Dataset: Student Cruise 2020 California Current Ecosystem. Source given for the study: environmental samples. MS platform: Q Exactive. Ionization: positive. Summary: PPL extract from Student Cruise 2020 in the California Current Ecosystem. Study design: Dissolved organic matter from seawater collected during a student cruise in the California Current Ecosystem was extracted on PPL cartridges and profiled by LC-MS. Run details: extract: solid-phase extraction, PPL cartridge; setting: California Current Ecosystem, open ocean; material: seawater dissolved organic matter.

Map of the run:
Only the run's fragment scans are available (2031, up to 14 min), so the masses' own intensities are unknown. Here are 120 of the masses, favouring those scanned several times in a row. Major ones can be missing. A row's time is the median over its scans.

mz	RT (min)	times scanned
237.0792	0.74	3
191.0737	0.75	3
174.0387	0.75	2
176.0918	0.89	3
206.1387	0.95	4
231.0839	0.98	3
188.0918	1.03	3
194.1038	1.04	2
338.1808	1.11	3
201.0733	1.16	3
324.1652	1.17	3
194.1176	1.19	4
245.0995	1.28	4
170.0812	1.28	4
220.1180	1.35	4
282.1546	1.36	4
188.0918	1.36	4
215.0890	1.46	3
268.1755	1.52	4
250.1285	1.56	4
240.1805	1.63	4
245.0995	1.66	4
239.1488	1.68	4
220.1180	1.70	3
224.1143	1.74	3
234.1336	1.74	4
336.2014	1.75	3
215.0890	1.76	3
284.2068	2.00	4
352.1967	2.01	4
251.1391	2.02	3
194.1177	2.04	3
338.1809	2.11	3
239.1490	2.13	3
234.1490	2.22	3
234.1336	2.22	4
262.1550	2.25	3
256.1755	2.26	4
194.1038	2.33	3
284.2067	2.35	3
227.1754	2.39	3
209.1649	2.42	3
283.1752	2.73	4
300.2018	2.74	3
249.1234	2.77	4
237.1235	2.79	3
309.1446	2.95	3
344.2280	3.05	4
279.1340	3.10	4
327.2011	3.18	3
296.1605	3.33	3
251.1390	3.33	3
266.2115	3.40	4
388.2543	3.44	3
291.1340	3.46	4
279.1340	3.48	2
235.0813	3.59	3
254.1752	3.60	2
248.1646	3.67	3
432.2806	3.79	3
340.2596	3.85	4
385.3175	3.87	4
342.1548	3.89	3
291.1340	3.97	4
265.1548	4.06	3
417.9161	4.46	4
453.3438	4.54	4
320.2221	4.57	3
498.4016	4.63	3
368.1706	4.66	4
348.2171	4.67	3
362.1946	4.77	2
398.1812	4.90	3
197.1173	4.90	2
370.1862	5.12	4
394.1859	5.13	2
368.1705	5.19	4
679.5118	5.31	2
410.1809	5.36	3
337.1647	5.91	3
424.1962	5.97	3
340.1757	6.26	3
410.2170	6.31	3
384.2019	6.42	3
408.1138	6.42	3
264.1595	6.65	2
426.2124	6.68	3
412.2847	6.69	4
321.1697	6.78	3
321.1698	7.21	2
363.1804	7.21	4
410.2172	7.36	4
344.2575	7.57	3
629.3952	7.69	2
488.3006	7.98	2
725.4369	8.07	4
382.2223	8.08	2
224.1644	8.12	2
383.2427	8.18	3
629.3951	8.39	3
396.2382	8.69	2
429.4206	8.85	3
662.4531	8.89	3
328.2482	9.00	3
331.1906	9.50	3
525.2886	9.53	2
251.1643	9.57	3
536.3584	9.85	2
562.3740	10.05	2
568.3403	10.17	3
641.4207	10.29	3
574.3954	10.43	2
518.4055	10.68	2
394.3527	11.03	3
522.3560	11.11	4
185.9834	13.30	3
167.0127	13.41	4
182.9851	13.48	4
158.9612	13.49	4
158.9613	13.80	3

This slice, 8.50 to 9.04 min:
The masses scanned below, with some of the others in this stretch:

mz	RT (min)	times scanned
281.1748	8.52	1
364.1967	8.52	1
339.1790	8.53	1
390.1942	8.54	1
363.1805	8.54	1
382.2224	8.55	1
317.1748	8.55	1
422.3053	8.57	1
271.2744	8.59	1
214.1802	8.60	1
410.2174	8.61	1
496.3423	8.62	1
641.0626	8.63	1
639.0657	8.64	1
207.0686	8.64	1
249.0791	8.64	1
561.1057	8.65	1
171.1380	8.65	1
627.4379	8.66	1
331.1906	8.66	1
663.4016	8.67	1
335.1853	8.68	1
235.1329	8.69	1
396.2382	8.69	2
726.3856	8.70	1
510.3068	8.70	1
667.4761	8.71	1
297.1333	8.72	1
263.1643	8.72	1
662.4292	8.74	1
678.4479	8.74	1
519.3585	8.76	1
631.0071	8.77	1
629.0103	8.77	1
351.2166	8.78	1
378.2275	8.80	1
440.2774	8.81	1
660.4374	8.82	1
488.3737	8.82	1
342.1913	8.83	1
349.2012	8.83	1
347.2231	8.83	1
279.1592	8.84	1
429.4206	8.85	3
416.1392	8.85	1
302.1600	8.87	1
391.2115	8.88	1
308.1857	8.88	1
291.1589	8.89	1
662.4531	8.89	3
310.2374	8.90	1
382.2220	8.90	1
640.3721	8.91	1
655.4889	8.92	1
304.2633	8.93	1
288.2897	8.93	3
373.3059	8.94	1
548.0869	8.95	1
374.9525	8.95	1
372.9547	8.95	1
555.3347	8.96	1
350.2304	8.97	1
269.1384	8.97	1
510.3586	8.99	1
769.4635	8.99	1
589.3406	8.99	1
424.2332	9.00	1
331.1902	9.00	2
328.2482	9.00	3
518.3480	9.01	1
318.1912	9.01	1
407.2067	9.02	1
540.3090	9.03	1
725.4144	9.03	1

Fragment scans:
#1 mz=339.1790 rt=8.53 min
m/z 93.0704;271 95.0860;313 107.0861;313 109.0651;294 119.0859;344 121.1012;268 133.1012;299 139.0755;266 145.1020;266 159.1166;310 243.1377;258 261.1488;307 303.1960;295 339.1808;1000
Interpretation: Tentative composition C18H27O6+. Estimated probability 0.75.
Peak assignments:
- 93.0704 = C7H9+
- 95.0860 = C7H11+
- 107.0861 = C8H11+
- 109.0651 = C7H9O+
- 119.0859 = C9H11+
- 121.1012 = C9H13+
- 139.0755 = C8H11O2+
- 145.1020 = C11H13+
- 159.1166 = C12H15+
- 261.1488 = C16H21O3+ (C2H6O3 lost)
- 339.1808 = C18H27O6+ (precursor)

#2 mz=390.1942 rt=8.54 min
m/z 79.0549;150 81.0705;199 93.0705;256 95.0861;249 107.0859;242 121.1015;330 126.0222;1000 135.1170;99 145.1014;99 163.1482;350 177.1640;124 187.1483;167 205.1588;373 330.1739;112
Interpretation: Ion C18H32NO6S+, likely [M+H]+ of C18H31NO6S; structure open. Estimated probability 0.82.
Peak assignments:
- 79.0549 = C6H7+
- 81.0705 = C6H9+
- 93.0705 = C7H9+
- 95.0861 = C7H11+
- 107.0859 = C8H11+
- 121.1015 = C9H13+
- 126.0222 = C2H8NO3S+
- 135.1170 = C10H15+
- 145.1014 = C11H13+
- 163.1482 = C12H19+
- 177.1640 = C13H21+
- 187.1483 = C14H19+
- 205.1588 = C14H21O+
- 330.1739 = C16H28NO4S+ (C2H4O2 lost)

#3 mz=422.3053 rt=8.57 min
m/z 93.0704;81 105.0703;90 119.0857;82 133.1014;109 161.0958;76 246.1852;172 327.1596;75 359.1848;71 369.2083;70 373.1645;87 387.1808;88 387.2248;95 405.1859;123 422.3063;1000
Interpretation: Fragments with one fitting formula: 119.0857 C9H11+, 105.0703 C8H9+, 93.0704 C7H9+.

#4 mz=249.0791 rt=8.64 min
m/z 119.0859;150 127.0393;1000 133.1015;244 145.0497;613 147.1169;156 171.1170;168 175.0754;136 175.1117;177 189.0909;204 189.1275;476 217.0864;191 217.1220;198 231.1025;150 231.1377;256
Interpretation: Fragments with one fitting formula: 127.0393 C6H7O3+, 119.0859 C9H11+.

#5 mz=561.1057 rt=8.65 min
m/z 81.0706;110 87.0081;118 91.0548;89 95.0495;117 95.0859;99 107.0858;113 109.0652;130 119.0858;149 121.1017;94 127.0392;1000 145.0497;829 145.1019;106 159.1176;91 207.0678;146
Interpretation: Fragments with one fitting formula: 159.1176 C12H15+, 145.1019 C11H13+, 127.0392 C6H7O3+, 121.1017 C9H13+, 119.0858 C9H11+, 109.0652 C7H9O+, 107.0858 C8H11+, 95.0859 C7H11+, 95.0495 C6H7O+, 91.0548 C7H7+, 87.0081 C3H3O3+, 81.0706 C6H9+.

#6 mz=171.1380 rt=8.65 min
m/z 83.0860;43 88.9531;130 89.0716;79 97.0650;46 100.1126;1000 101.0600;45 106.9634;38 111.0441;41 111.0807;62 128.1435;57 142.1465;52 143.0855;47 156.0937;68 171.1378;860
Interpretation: Ion C10H19O2+, likely [M+H]+ of C10H18O2; structure open. Some main peaks are unassigned, so the spectrum may be mixed.

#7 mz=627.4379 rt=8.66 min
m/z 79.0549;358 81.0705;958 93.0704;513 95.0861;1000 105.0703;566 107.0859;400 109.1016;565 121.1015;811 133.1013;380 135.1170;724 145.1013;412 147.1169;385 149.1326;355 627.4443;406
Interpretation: Fragments with one fitting formula: 149.1326 C11H17+, 147.1169 C11H15+, 145.1013 C11H13+, 135.1170 C10H15+, 121.1015 C9H13+, 109.1016 C8H13+, 107.0859 C8H11+, 105.0703 C8H9+, 95.0861 C7H11+, 93.0704 C7H9+, 81.0705 C6H9+, 79.0549 C6H7+. Formula candidates: C37H59N2O6+, score 0.21.

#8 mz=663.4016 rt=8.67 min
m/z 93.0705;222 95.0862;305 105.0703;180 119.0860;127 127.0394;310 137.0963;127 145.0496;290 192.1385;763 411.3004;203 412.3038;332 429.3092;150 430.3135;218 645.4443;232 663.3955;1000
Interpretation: Fragments with one fitting formula: 137.0963 C9H13O+, 127.0394 C6H7O3+, 119.0860 C9H11+, 105.0703 C8H9+, 95.0862 C7H11+, 93.0705 C7H9+.

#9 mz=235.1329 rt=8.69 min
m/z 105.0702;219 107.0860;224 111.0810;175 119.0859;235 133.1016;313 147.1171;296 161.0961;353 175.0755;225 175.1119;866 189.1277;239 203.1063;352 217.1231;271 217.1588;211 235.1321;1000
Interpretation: Losses from the precursor: H2O to 217.1231, CH4O to 203.1063, CH2O2 to 189.1277, C2H4O2 to 175.1119. Fragments with one fitting formula: 147.1171 C11H15+, 119.0859 C9H11+, 111.0810 C7H11O+, 107.0860 C8H11+, 105.0702 C8H9+.

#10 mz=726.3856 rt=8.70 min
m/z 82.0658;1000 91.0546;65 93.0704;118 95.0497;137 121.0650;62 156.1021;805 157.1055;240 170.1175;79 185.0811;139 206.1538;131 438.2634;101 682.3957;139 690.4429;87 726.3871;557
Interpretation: Fragments with one fitting formula: 156.1021 C8H14NO2+, 121.0650 C8H9O+, 95.0497 C6H7O+, 93.0704 C7H9+, 91.0546 C7H7+, 82.0658 C5H8N+. Formula candidates: C40H56NO11+, score 0.29.

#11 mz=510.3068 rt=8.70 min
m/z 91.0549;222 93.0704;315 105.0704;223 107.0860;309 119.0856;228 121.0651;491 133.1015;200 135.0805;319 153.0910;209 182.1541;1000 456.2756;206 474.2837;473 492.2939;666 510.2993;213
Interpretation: Ion C27H44NO8+, likely [M+H]+ of C27H43NO8; structure open. Estimated probability 0.71.
Peak assignments:
- 91.0549 = C7H7+
- 93.0704 = C7H9+
- 105.0704 = C8H9+
- 107.0860 = C8H11+
- 119.0856 = C9H11+
- 121.0651 = C8H9O+
- 135.0805 = C9H11O+
- 153.0910 = C9H13O2+
- 182.1541 = C11H20NO+
- 456.2756 = C27H38NO5+ (3 H2O lost)

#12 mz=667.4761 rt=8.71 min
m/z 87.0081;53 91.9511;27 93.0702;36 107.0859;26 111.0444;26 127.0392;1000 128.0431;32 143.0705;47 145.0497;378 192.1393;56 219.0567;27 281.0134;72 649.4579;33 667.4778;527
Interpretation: Fragments with one fitting formula: 127.0392 C6H7O3+, 87.0081 C3H3O3+.

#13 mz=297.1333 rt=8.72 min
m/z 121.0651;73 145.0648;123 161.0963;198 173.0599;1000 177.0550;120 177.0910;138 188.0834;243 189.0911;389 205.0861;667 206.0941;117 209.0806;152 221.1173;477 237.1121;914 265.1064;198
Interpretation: Ion C15H21O6+, likely [M+H]+ of C15H20O6; structure open. Estimated probability 0.90.
Peak assignments:
- 121.0651 = C8H9O+
- 145.0648 = C10H9O+
- 161.0963 = C11H13O+
- 177.0550 = C10H9O3+
- 177.0910 = C11H13O2+
- 188.0834 = C12H12O2+•
- 189.0911 = C12H13O2+
- 205.0861 = C12H13O3+ (C3H8O3 lost)
- 206.0941 = C12H14O3+•
- 209.0806 = C11H13O4+ (C4H8O2 lost)
- 221.1173 = C13H17O3+ (C2H4O3 lost)
- 237.1121 = C13H17O4+ (C2H4O2 lost)

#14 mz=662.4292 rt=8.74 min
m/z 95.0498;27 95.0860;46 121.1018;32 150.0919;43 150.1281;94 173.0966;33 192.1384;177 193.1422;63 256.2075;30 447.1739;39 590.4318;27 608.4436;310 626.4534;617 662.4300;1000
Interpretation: Losses from the precursor: HCl to 626.4534. Fragments with one fitting formula: 150.1281 C10H16N+, 150.0919 C9H12NO+, 121.1018 C9H13+, 95.0860 C7H11+.

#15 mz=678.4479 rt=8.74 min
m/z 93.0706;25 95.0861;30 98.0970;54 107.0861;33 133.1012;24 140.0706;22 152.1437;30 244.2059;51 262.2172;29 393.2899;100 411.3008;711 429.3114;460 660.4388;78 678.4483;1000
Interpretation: Losses from the precursor: H2O to 660.4388. Formula candidates: C40H60N3O6+, score 0.58. If right, neutral C40H59N3O6, [M+H]+. Under C40H60N3O6+: peaks explained: 660.4388 C40H58N3O5+, 429.3114 C26H41N2O3+, 411.3008 C26H39N2O2+, 262.2172 C17H28NO+, 244.2059 C17H26N+, 152.1437 C10H18N+, 107.0861 C8H11+, 98.0970 C6H12N+, 95.0861 C7H11+.

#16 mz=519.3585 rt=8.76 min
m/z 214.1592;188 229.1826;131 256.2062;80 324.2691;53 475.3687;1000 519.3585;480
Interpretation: Ion C33H47N2O3+, likely [M+H]+ of C33H46N2O3; structure open. Estimated probability 0.73.
Peak assignments:
- 214.1592 = C15H20N+
- 229.1826 = C16H23N+•
- 256.2062 = C18H26N+
- 324.2691 = C23H34N+
- 475.3687 = C32H47N2O+ (CO2 lost)
- 519.3585 = C33H47N2O3+ (precursor)

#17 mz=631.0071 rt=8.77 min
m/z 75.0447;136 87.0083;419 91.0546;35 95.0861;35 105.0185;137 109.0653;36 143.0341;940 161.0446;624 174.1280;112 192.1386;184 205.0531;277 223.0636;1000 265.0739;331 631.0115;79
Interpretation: Fragments with one fitting formula: 174.1280 C12H16N+, 105.0185 C3H5O4+, 87.0083 C3H3O3+, 75.0447 C3H7O2+.

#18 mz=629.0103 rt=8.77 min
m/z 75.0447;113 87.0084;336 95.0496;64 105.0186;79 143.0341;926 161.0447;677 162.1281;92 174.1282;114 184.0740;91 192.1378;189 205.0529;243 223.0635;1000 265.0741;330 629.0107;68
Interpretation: Fragments with one fitting formula: 174.1282 C12H16N+, 162.1281 C11H16N+, 105.0186 C3H5O4+, 95.0496 C6H7O+, 87.0084 C3H3O3+, 75.0447 C3H7O2+.

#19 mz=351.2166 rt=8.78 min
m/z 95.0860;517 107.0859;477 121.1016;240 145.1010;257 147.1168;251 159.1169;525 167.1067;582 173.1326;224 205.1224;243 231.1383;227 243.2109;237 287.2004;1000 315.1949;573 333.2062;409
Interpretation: Ion C20H31O5+, likely [M+H]+ of C20H30O5; structure open. Estimated probability 0.94.
Peak assignments:
- 95.0860 = C7H11+
- 107.0859 = C8H11+
- 121.1016 = C9H13+
- 145.1010 = C11H13+
- 147.1168 = C11H15+
- 159.1169 = C12H15+
- 167.1067 = C10H15O2+
- 173.1326 = C13H17+
- 205.1224 = C13H17O2+
- 231.1383 = C15H19O2+
- 243.2109 = C18H27+
- 333.2062 = C20H29O4+ (H2O lost)

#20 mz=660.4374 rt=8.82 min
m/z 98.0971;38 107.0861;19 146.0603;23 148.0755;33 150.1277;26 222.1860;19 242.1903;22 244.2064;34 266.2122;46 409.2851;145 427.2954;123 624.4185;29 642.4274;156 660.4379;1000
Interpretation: Tentative composition C40H58N3O5+. Estimated probability 0.67.
Peak assignments:
- 98.0971 = C6H12N+
- 107.0861 = C8H11+
- 146.0603 = C9H8NO+
- 148.0755 = C9H10NO+
- 150.1277 = C10H16N+
- 222.1860 = C14H24NO+
- 242.1903 = C17H24N+
- 244.2064 = C17H26N+
- 266.2122 = C16H28NO2+
- 409.2851 = C26H37N2O2+
- 624.4185 = C40H54N3O3+ (2 H2O lost)
- 642.4274 = C40H56N3O4+ (H2O lost)
- 660.4379 = C40H58N3O5+ (precursor)

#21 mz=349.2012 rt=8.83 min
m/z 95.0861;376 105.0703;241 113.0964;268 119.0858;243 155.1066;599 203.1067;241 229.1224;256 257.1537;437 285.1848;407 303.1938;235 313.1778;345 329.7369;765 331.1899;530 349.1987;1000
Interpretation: Fragments with one fitting formula: 119.0858 C9H11+, 113.0964 C7H13O+, 105.0703 C8H9+, 95.0861 C7H11+.

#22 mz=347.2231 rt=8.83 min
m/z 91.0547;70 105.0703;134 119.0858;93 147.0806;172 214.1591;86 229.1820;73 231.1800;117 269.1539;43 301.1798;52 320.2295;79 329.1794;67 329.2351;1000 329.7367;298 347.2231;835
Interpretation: Tentative composition C21H31O4+. Some main peaks are unassigned, so the spectrum may be mixed.

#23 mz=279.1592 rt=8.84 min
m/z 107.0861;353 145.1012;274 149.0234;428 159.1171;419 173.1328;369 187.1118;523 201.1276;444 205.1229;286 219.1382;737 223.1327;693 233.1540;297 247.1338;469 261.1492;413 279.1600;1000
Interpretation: Ion formula C16H23O4+; adduct and structure open. Estimated probability 1.00.
Peak assignments:
- 107.0861 = C8H11+
- 145.1012 = C11H13+
- 149.0234 = C8H5O3+
- 159.1171 = C12H15+
- 173.1328 = C13H17+
- 187.1118 = C13H15O+ (C3H8O3 lost)
- 201.1276 = C14H17O+ (C2H6O3 lost)
- 205.1229 = C13H17O2+ (C3H6O2 lost)
- 219.1382 = C14H19O2+ (C2H4O2 lost)
- 223.1327 = C13H19O3+ (C3H4O lost)
- 233.1540 = C15H21O2+ (CH2O2 lost)
- 247.1338 = C15H19O3+ (CH4O lost)
- 261.1492 = C16H21O3+ (H2O lost)
- 279.1600 = C16H23O4+ (precursor)

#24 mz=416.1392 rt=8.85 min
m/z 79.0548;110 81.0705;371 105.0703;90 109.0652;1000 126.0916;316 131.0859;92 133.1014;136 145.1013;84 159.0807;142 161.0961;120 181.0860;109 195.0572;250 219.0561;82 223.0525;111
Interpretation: Tentative composition C20H28Cl2NO4+. Estimated probability 0.62.
Peak assignments:
- 79.0548 = C6H7+
- 81.0705 = C6H9+
- 105.0703 = C8H9+
- 109.0652 = C7H9O+
- 126.0916 = C7H12NO+
- 131.0859 = C10H11+
- 145.1013 = C11H13+
- 159.0807 = C11H11O+
- 161.0961 = C11H13O+
- 181.0860 = C10H13O3+
- 195.0572 = C11H12ClO+
- 223.0525 = C12H12ClO2+

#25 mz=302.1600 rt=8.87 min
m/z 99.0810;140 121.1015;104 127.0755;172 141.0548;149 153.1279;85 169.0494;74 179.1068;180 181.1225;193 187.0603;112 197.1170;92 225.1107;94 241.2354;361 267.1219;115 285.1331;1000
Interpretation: Ion C14H24NO6+, likely [M+NH4]+ of C14H20O6; structure open.

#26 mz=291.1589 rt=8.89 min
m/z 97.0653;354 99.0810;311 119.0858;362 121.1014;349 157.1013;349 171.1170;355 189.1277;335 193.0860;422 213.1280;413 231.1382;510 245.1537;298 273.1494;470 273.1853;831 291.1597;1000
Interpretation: Ion formula C17H23O4+; adduct and structure open. Estimated probability 1.00.
Peak assignments:
- 97.0653 = C6H9O+
- 99.0810 = C6H11O+
- 119.0858 = C9H11+
- 121.1014 = C9H13+
- 157.1013 = C12H13+
- 171.1170 = C13H15+
- 189.1277 = C13H17O+
- 193.0860 = C11H13O3+ (C6H10O lost)
- 213.1280 = C15H17O+ (C2H6O3 lost)
- 231.1382 = C15H19O2+ (C2H4O2 lost)
- 245.1537 = C16H21O2+ (CH2O2 lost)
- 273.1494 = C17H21O3+ (H2O lost)
- 291.1597 = C17H23O4+ (precursor)

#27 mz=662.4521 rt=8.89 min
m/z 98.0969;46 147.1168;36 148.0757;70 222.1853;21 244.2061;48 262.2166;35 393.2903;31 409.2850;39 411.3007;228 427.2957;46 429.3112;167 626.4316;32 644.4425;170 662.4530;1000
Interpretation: Tentative composition C40H60N3O5+. Estimated probability 0.81.
Peak assignments:
- 98.0969 = C6H12N+
- 147.1168 = C11H15+
- 148.0757 = C9H10NO+
- 222.1853 = C14H24NO+
- 244.2061 = C17H26N+
- 262.2166 = C17H28NO+
- 393.2903 = C26H37N2O+
- 409.2850 = C26H37N2O2+
- 411.3007 = C26H39N2O2+
- 427.2957 = C26H39N2O3+
- 429.3112 = C26H41N2O3+
- 626.4316 = C40H56N3O3+ (2 H2O lost)
- 644.4425 = C40H58N3O4+ (H2O lost)
- 662.4530 = C40H60N3O5+ (precursor)

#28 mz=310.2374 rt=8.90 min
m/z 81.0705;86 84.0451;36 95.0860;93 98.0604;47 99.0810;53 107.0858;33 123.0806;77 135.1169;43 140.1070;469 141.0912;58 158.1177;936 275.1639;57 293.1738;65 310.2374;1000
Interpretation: Ion formula C18H32NO3+; adduct and structure open. Estimated probability 0.96.
Peak assignments:
- 81.0705 = C6H9+
- 95.0860 = C7H11+
- 98.0604 = C5H8NO+
- 99.0810 = C6H11O+
- 123.0806 = C8H11O+
- 135.1169 = C10H15+
- 140.1070 = C8H14NO+
- 141.0912 = C8H13O2+
- 158.1177 = C8H16NO2+
- 310.2374 = C18H32NO3+ (precursor)

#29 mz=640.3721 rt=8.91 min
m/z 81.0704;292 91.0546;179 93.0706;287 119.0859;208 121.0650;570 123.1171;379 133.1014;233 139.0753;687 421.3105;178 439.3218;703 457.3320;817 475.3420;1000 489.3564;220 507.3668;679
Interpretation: Fragments with one fitting formula: 123.1171 C9H15+, 121.0650 C8H9O+, 119.0859 C9H11+, 93.0706 C7H9+, 91.0546 C7H7+, 81.0704 C6H9+. Often a marker: 91.0546 (benzyl or tropylium); isomers are possible.

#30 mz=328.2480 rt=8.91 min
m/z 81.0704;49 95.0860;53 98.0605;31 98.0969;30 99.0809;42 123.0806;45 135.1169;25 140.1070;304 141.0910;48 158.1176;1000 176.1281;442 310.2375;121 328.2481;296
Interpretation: C18H33NO4, [M+H]+: CC(C)CC1NC(=O)CCCCCCCC(C)OC(=O)CC1O or an isomer (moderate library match).
Peak assignments:
- 123.0806 = C8H11O+
- 135.1169 = C10H15+
- 140.1070 = C8H14NO+
- 158.1176 = C8H16NO2+
- 176.1281 = C8H18NO3+
- 328.2481 = C18H34NO4+ (precursor)

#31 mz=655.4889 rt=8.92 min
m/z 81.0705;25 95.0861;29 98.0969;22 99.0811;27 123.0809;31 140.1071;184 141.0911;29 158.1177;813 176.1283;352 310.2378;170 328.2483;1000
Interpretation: Appears at about the same time as scan 30, and together they fit one molecule, C18H33NO4, as [M+H]+ there and [2M+H]+ here. That would make the ion C36H67N2O8+.
Peak assignments:
- 140.1071 = C8H14NO+
- 158.1177 = C8H16NO2+
- 176.1283 = C8H18NO3+
- 310.2378 = C18H32NO3+
- 328.2483 = C18H34NO4+

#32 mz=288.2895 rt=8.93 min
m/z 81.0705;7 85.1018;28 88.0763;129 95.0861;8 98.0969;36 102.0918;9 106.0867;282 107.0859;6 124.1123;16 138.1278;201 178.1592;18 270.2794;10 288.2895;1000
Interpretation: Ion formula C17H38NO2+; adduct and structure open. Estimated probability 1.00.
Peak assignments:
- 85.1018 = C6H13+
- 288.2895 = C17H38NO2+ (precursor)

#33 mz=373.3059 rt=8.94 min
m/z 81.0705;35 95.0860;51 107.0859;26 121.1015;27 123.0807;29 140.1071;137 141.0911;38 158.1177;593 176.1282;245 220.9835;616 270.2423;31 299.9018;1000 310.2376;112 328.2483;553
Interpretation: Losses from the precursor: C2H7N to 328.2483. Fragments with one fitting formula: 158.1177 C8H16NO2+, 140.1071 C8H14NO+, 95.0860 C7H11+.

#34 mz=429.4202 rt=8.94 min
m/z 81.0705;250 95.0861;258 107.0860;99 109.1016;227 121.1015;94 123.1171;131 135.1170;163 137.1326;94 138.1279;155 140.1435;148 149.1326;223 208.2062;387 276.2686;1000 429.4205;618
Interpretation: Tentatively CC(C)=CCNCCCCN(CC=C(C)C)CC1C(C)=CCC2C(C)(C)CCCC12C or a related isomer (C29H52N2, [M+H]+). Estimated probability 0.51.
Ranked candidates for C29H52N2 [M+H]+:
- CC(C)=CCNCCCCN(CC=C(C)C)CC1C(C)=CCC2C(C)(C)CCCC12C: 19%
- CC(C)=CCCC(C)=CCCC(C)=CCNCCCCNCC=C(C)CCC=C(C)C (in silico): 10%
- not listed: 71%
Peak assignments:
- 81.0705 = C6H9+
- 95.0861 = C7H11+
- 107.0860 = C8H11+
- 109.1016 = C8H13+
- 121.1015 = C9H13+
- 123.1171 = C9H15+
- 135.1170 = C10H15+
- 137.1326 = C10H17+
- 138.1279 = C9H16N+
- 140.1435 = C9H18N+
- 149.1326 = C11H17+
- 208.2062 = C14H26N+
- 276.2686 = C19H34N+
- 429.4205 = C29H53N2+ (precursor)

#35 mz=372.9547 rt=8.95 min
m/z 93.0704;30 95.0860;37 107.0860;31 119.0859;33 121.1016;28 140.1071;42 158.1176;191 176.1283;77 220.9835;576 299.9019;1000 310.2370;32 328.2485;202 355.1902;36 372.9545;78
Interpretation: Ion C13H15Br2N2O+, likely [M+H]+ of C13H14Br2N2O; structure open. Estimated probability 0.95.
Peak assignments:
- 140.1071 = C8H14NO+
- 220.9835 = C10H8BrN+•
- 299.9019 = C10H8Br2N+ (C3H7NO lost)
- 372.9545 = C13H15Br2N2O+ (precursor)

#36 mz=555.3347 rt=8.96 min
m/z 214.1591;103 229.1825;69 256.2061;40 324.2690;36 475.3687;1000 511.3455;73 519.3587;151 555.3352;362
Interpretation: Losses from the precursor: HCl to 519.3587, HPO3 to 475.3687. Formula candidates: C33H48ClN2O3+, score 0.10.

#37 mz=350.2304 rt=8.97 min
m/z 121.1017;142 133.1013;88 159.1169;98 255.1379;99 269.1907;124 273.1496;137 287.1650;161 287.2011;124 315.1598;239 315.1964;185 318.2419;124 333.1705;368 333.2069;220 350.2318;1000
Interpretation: Comes out with scan 30, and the two masses fit one molecule, C18H33NO4, as [M+H]+ there and [M+Na]+ here. So this ion is probably C18H33NNaO4+.

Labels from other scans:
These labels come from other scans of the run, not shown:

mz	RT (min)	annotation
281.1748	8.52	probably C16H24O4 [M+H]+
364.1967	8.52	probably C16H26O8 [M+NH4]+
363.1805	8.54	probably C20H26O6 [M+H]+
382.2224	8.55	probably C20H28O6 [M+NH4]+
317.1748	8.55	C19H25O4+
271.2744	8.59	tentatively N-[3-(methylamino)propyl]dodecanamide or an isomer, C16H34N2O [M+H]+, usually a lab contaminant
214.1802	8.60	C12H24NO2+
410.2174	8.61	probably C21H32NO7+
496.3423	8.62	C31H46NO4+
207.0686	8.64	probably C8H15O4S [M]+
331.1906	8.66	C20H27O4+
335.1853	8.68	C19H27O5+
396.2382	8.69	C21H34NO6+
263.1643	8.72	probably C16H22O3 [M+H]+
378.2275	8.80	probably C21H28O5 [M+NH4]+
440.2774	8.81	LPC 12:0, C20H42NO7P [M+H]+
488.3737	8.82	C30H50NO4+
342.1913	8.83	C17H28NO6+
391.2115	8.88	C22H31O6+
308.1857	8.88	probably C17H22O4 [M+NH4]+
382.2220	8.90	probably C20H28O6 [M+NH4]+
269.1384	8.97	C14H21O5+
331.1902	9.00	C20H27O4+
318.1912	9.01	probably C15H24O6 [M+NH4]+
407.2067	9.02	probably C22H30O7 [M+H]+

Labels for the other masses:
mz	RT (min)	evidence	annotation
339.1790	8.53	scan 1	tentatively C18H27O6+
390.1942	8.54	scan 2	probably C18H31NO6S [M+H]+
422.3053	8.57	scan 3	unlabelled
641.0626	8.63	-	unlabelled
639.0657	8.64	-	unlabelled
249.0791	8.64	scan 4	unlabelled
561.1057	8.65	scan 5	unlabelled
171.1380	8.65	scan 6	probably C10H18O2 [M+H]+ (the spectrum may be mixed)
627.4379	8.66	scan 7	unlabelled
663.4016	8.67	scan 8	unlabelled
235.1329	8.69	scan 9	unlabelled
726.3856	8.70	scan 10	unlabelled
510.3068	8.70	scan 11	probably C27H43NO8 [M+H]+
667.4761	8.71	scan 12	unlabelled
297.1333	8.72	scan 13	probably C15H20O6 [M+H]+
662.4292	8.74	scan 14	unlabelled
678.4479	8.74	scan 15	unlabelled
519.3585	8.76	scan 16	probably C33H46N2O3 [M+H]+
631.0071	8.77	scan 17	unlabelled
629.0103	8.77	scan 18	unlabelled
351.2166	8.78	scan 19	probably C20H30O5 [M+H]+
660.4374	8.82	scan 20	tentatively C40H58N3O5+
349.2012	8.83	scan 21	unlabelled
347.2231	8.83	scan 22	tentatively C21H31O4+ (the spectrum may be mixed)
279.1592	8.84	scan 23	C16H23O4+
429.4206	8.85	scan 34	tentatively CC(C)=CCNCCCCN(CC=C(C)C)CC1C(C)=CCC2C(C)(C)CCCC12C or an isomer, C29H52N2 [M+H]+
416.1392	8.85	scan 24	tentatively C20H28Cl2NO4+
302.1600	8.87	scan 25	probably C14H20O6 [M+NH4]+
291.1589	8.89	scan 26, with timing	probably [M+H]+ of the molecule that gives 308.1857 (C17H22O4)
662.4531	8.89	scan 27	tentatively C40H60N3O5+
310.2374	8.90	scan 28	C18H32NO3+
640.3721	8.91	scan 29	unlabelled
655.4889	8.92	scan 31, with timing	probably [2M+H]+ of the molecule that gives 328.2482 (tentatively CC(C)CC1NC(=O)CCCCCCCC(C)OC(=O)CC1O or an isomer)
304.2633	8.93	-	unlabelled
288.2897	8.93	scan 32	C17H38NO2+
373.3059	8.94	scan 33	unlabelled
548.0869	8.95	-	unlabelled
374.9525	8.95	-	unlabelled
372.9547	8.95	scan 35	probably C13H14Br2N2O [M+H]+
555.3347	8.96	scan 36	unlabelled
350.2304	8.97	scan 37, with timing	probably [M+Na]+ of the molecule that gives 328.2482 (tentatively CC(C)CC1NC(=O)CCCCCCCC(C)OC(=O)CC1O or an isomer)
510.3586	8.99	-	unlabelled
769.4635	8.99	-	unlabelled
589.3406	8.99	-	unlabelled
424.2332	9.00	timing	probably [M+NH4]+ of the molecule that gives 407.2067 (C22H30O7)
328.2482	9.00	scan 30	tentatively CC(C)CC1NC(=O)CCCCCCCC(C)OC(=O)CC1O or an isomer, C18H33NO4 [M+H]+
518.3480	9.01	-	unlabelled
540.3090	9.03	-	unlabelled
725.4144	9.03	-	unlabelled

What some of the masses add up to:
- At 8.88 min, 2 masses probably come from one molecule, C17H22O4: 308.1857 [M+NH4]+ and 291.1589 [M+H]+.
- At 9.00 min, 3 masses probably come from one molecule, tentatively CC(C)CC1NC(=O)CCCCCCCC(C)OC(=O)CC1O or an isomer (C18H33NO4): 328.2482 [M+H]+, 350.2304 [M+Na]+ and 655.4889 [2M+H]+.
- At 9.02 min, 2 masses probably come from one molecule, C22H30O7: 407.2067 [M+H]+ and 424.2332 [M+NH4]+.